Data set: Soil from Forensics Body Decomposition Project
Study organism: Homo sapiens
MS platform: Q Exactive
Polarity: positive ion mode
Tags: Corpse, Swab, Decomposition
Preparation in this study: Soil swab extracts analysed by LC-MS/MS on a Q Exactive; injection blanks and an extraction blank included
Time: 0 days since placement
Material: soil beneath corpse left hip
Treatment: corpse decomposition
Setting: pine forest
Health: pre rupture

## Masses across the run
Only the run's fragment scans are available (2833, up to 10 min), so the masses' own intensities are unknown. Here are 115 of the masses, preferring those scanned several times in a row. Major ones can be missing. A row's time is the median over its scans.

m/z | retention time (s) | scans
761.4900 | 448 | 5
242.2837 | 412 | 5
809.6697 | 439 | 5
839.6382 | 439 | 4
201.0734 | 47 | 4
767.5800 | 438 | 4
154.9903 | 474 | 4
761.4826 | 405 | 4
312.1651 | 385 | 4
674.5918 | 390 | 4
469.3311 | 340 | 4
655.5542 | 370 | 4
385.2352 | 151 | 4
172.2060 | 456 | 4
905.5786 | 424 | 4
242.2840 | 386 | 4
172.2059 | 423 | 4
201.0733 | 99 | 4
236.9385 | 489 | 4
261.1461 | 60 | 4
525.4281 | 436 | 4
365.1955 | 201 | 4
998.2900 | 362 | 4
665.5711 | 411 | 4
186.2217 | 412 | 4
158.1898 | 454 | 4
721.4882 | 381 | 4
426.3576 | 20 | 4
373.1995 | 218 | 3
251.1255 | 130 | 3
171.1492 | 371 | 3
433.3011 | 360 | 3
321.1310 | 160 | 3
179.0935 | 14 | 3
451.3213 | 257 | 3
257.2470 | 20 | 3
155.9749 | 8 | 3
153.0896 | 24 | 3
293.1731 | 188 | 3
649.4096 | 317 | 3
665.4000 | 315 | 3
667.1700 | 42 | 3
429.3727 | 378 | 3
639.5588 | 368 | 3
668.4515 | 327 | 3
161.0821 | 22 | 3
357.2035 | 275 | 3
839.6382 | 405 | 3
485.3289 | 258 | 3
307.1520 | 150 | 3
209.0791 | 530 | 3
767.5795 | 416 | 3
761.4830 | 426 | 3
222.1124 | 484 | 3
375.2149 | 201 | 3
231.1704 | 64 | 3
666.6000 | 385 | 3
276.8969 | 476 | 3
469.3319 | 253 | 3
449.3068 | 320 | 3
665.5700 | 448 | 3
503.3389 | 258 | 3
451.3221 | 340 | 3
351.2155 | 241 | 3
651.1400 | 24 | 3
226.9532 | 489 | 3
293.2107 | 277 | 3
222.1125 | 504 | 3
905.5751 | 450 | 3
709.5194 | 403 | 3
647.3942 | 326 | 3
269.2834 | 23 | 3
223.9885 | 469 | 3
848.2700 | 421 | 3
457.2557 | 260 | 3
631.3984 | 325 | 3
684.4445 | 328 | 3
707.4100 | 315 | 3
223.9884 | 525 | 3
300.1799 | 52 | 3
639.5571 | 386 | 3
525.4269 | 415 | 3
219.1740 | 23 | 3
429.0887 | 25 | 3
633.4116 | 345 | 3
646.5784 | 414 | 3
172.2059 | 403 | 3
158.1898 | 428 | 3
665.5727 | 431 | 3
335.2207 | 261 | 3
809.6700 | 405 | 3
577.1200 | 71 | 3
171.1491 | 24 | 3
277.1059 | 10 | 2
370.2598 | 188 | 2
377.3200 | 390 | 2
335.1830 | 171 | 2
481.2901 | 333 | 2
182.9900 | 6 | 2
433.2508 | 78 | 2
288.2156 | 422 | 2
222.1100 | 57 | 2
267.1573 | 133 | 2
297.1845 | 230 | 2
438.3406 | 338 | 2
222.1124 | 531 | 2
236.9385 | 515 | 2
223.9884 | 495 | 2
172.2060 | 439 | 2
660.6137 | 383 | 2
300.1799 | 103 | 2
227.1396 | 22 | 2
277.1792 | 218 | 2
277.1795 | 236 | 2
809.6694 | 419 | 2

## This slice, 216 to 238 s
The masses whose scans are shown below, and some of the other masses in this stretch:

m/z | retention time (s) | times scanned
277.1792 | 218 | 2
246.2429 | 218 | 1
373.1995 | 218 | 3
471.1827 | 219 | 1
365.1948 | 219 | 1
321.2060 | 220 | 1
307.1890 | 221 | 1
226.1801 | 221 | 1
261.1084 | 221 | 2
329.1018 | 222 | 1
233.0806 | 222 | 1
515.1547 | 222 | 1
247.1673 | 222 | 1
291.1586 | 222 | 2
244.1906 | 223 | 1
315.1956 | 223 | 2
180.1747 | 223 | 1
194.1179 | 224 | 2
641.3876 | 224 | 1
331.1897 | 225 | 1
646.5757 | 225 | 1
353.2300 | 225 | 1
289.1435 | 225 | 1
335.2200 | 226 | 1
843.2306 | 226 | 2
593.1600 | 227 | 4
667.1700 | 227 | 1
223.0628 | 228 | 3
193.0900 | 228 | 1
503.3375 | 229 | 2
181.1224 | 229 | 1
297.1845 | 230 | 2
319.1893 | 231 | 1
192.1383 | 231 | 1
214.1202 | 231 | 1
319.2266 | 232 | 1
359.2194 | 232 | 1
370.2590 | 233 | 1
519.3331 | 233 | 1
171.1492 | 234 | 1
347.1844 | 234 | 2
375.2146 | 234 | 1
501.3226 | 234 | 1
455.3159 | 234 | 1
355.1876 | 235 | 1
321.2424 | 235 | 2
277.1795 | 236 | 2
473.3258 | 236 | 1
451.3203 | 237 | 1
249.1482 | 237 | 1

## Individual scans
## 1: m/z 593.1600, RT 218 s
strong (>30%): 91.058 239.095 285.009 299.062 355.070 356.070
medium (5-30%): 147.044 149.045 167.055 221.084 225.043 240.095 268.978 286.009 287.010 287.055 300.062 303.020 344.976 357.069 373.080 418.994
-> Likely siloxane background ion.

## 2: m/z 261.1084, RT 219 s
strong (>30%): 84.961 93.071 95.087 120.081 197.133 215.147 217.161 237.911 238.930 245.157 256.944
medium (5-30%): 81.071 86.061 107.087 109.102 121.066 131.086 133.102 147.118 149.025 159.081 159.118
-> By mass alone: 131.086 C10H11+.

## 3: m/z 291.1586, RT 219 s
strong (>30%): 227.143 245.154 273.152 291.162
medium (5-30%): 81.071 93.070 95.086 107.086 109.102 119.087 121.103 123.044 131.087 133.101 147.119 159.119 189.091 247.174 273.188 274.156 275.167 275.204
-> Mass differences fit CH2O2 to 245.154, CH2O2 + H2O to 227.143. By mass alone: 123.044 C7H7O2+, 107.086 C8H11+, 95.086 C7H11+, 93.070 C7H9+, 81.071 C6H9+.

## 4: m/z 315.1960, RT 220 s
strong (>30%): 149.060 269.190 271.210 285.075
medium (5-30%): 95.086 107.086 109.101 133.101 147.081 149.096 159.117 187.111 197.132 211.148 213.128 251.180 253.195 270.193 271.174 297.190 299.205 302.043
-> Mass differences fit CH2O2 to 269.190, CH2O2 + H2O to 251.180. By mass alone: 159.117 C12H15+, 109.101 C8H13+, 107.086 C8H11+, 95.086 C7H11+.

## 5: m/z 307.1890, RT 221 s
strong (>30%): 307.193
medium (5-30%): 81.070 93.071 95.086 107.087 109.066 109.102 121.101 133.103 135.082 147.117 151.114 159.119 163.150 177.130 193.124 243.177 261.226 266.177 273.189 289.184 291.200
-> By mass alone: 147.117 C11H15+, 109.102 C8H13+, 95.086 C7H11+, 81.070 C6H9+.

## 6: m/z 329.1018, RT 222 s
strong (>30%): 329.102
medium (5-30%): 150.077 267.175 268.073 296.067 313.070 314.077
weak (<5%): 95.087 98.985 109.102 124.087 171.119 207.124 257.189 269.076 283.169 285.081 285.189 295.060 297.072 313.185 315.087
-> Likely formula C18H16O6 ([M+H]+, ion C18H17O6+).

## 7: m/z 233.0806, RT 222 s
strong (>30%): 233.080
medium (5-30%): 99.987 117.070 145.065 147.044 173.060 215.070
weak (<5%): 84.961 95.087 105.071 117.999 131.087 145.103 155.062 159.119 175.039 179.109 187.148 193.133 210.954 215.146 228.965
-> Ion formula C13H13O4+; adduct and structure open.

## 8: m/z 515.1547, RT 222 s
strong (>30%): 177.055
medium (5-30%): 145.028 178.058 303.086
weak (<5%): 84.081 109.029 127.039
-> Likely formula C26H26O11 ([M+H]+, ion C26H27O11+). Class: Cinnamic acids and derivatives.
Ranked candidates for C26H28O12 [M+H-H2O]+:
- 0.09 COc1cc(C=CC(=O)OC2C(O)C(O)C(O)C(OC(=O)C=Cc3ccc(O)c(OC)c3)C2O)ccc1O
- 0.06 COc1cc(C=CC(=O)OC2C(O)C(O)C(OC(=O)C=Cc3ccc(O)c(OC)c3)C(O)C2O)ccc1O
- 0.85 not listed
Assigned peaks:
- m/z 145.028 C9H5O2+
- m/z 177.055 C10H9O3+
- m/z 303.086 C16H15O6+

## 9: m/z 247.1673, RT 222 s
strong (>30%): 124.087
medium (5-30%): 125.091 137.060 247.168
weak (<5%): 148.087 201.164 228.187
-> Ion formula C12H19N6+; adduct and structure open.
Assigned peaks:
- m/z 124.087 C6H10N3+ (loss of C6H9N3)
- m/z 247.168 precursor

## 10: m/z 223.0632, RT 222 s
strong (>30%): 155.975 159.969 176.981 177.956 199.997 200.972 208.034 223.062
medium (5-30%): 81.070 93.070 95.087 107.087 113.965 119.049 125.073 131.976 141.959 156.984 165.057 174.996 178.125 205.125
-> By mass alone: 93.070 C7H9+, 81.070 C6H9+.

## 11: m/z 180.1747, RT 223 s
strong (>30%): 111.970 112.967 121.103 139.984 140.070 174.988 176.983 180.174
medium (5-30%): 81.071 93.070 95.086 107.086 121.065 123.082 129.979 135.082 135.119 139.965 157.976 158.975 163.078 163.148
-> Ion formula probably C12H22N+. Possibly formed in the source. Much of the strong signal is not assigned to this ion.

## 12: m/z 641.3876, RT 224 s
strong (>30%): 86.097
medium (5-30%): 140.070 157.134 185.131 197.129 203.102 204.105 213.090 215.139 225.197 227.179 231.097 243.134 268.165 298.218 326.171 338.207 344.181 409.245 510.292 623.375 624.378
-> Likely formula C30H52N6O9 ([M+H]+, ion C30H53N6O9+). Class: Carboxylic acids and derivatives.
Assigned peaks:
- m/z 86.097 C5H12N+
- m/z 140.070 C7H10NO2+
- m/z 157.134 C8H17N2O+
- m/z 197.129 C10H17N2O2+
- m/z 203.102 C8H15N2O4+
- m/z 213.090 C14H13O2+
- m/z 215.139 C10H19N2O3+
- m/z 225.197 C13H25N2O+
- m/z 227.179 C17H23+
- m/z 231.097 C9H15N2O5+
- m/z 243.134 C11H19N2O4+
- m/z 268.165 C13H22N3O3+
- m/z 298.218 C20H28NO+
- m/z 326.171 C15H24N3O5+
- m/z 338.207 C17H28N3O4+
- m/z 344.181 C15H26N3O6+
- m/z 510.292 C24H40N5O7+ (loss of C6H13NO2)
- m/z 623.375 C30H51N6O8+ (loss of H2O)

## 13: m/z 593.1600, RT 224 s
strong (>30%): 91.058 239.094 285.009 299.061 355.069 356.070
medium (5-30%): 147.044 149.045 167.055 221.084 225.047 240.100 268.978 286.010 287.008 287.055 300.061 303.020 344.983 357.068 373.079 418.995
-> Likely siloxane background ion.

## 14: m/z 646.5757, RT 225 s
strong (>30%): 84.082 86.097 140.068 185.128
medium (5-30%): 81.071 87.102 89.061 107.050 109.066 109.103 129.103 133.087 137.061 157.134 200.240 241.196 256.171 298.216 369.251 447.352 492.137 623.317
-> Ion formula probably C41H76NO4+. Much of the strong signal is not assigned to this ion.

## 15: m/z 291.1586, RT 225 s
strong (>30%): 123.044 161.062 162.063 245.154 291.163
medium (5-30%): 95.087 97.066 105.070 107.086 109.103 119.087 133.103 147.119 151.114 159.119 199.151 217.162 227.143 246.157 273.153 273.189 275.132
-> Mass differences fit CH2O2 to 245.154, CH2O2 + H2O to 227.143. By mass alone: 123.044 C7H7O2+, 107.086 C8H11+, 105.070 C8H9+.

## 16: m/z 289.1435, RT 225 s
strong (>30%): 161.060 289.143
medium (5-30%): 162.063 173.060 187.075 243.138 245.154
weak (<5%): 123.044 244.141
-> Tentatively CC1(C(=O)O)CCCC2(C)c3ccc(O)cc3C(=O)CC12 (C17H20O4, [M+H]+). Class: Prenol lipids.
Ranked candidates for C17H20O4 [M+H]+:
- 0.64 CC1(C(=O)O)CCCC2(C)c3ccc(O)cc3C(=O)CC12
- 0.03 CC1(C(=O)O)CCCC2(C)c3cc(O)ccc3C(=O)CC12 (in silico)
- 0.33 not listed
Assigned peaks:
- m/z 123.044 C7H7O2+ (loss of C10H14O2)
- m/z 161.060 C10H9O2+ (loss of C7H12O2)
- m/z 173.060 C11H9O2+ (loss of C6H12O2)
- m/z 187.075 C12H11O2+ (loss of C5H10O2)
- m/z 243.138 C16H19O2+ (loss of CH2O2)
- m/z 245.154 C16H21O2+ (loss of CO2)
- m/z 289.143 precursor

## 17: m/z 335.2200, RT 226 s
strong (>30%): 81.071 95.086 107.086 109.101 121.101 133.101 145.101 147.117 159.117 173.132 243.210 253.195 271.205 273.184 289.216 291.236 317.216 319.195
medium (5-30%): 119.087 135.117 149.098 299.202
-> Mass differences fit CH2O2 to 289.216, CH2O2 + H2O to 271.205. By mass alone: 173.132 C13H17+, 159.117 C12H15+, 147.117 C11H15+, 145.101 C11H13+, 135.117 C10H15+, 109.101 C8H13+, 107.086 C8H11+, 95.086 C7H11+, 81.071 C6H9+.

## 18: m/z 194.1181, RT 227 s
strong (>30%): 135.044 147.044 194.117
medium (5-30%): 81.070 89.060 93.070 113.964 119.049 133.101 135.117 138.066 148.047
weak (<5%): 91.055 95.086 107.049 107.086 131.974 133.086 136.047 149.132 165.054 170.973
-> Ion formula probably C11H16NO2+. This scan alone may not settle the call.

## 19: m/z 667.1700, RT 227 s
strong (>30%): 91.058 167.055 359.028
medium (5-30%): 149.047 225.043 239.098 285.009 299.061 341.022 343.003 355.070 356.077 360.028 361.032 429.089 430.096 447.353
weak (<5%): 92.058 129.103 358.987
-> Likely siloxane background ion.

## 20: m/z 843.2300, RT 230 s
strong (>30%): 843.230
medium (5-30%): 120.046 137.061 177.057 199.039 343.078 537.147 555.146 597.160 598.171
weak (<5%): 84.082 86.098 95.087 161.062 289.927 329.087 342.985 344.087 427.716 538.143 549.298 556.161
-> Ion formula probably C38H44NaO20+.
Ranked candidates for C38H44O20 [M+Na]+:
- 0.06 COc1cc(C=CC(=O)OCC2OC(COC(C)=O)(OC3OC(COC(C)=O)C(O)C(O)C3OC(C)=O)C(OC(=O)C=Cc3ccc(O)c(OC)c3)C2O)ccc1O
- 0.04 Smiglaside C (Not validated), COc1cc(C=CC(=O)OCC2OC(CO)(OC3OC(COC(C)=O)C(OC(C)=O)C(O)C3OC(C)=O)C(OC(=O)C=Cc3ccc(O)c(OC)c3)C2O)ccc1O
- 0.90 not listed
Assigned peaks:
- m/z 199.039 C12H7O3+
- m/z 329.087 C14H17O9+
- m/z 343.078 C16H16NaO7+
- m/z 344.087 C16H17NaO7+•
- m/z 537.147 C21H29O16+
- m/z 538.143 C26H27NaO11+•
- m/z 555.146 C26H28NaO12+
- m/z 843.230 precursor

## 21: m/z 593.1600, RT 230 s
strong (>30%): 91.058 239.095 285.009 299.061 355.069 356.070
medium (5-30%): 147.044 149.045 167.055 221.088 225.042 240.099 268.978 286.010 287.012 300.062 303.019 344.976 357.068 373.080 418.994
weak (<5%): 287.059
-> Likely siloxane background ion.

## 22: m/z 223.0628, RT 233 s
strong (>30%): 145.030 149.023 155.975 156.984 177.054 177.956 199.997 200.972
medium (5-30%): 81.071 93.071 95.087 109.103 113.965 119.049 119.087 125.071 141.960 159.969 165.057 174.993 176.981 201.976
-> By mass alone: 81.071 C6H9+.

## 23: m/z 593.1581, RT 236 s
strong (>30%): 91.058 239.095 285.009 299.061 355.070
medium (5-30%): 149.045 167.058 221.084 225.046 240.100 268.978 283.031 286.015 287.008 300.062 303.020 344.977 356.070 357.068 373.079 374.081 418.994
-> Likely siloxane background ion.

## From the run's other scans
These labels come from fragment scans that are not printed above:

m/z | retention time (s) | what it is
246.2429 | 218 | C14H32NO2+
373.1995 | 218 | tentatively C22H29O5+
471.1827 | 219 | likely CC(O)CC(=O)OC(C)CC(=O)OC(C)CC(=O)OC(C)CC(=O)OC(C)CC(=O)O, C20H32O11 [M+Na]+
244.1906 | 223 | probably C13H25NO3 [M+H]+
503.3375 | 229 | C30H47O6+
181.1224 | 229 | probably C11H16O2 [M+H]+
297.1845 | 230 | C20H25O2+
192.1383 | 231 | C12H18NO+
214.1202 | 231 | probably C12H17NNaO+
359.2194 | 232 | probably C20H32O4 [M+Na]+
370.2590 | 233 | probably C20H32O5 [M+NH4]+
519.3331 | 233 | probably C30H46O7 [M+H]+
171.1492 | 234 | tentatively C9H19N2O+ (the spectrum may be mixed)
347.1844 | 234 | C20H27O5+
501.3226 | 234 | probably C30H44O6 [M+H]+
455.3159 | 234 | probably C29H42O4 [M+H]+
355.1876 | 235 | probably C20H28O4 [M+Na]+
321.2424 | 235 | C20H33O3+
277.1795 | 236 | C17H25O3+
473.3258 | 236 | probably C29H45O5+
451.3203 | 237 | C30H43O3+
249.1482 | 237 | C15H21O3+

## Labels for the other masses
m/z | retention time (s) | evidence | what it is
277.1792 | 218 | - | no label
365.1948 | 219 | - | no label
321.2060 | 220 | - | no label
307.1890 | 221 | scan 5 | no label
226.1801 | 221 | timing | probably [M+H-H2O]+ of the molecule that gives 244.1906 (C13H25NO3)
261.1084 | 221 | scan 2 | no label
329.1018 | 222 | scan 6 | probably C18H16O6 [M+H]+
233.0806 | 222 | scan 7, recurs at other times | probably C13H13O4+ (perhaps background, or a peak's tail)
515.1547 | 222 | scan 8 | probably C26H26O11 [M+H]+
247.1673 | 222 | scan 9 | C12H19N6+
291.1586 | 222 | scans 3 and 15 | no label
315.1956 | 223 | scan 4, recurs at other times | no label (perhaps background, or a peak's tail)
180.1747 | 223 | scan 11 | tentatively C12H22N+ (the spectrum may be mixed)
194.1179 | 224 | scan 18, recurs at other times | tentatively C11H16NO2+ (perhaps background, or a peak's tail)
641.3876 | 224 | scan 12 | probably C30H52N6O9 [M+H]+
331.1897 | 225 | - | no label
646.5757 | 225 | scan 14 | tentatively C41H76NO4+ (the spectrum may be mixed)
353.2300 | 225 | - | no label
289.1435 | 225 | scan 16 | tentatively CC1(C(=O)O)CCCC2(C)c3ccc(O)cc3C(=O)CC12, C17H20O4 [M+H]+
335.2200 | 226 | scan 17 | no label
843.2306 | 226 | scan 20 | tentatively C38H44NaO20+
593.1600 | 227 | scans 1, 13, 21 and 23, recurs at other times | probably a siloxane background ion (perhaps background, or a peak's tail)
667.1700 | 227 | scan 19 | probably a siloxane background ion
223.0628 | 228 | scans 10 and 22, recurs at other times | no label (perhaps background, or a peak's tail)
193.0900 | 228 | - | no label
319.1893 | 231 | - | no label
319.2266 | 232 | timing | probably [M+H-H2O]+ of the molecule that gives 359.2194 (C20H32O4)
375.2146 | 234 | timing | probably [M+Na]+ of the molecule that gives 370.2590 (C20H32O5)

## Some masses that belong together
- At 223 s, 2 masses probably come from one molecule, C13H25NO3: 244.1906 [M+H]+ and 226.1801 [M+H-H2O]+.
- At 232 s, 2 masses probably come from one molecule, C20H32O4: 359.2194 [M+Na]+ and 319.2266 [M+H-H2O]+.
- At 233 s, 2 masses probably come from one molecule, C20H32O5: 370.2590 [M+NH4]+ and 375.2146 [M+Na]+.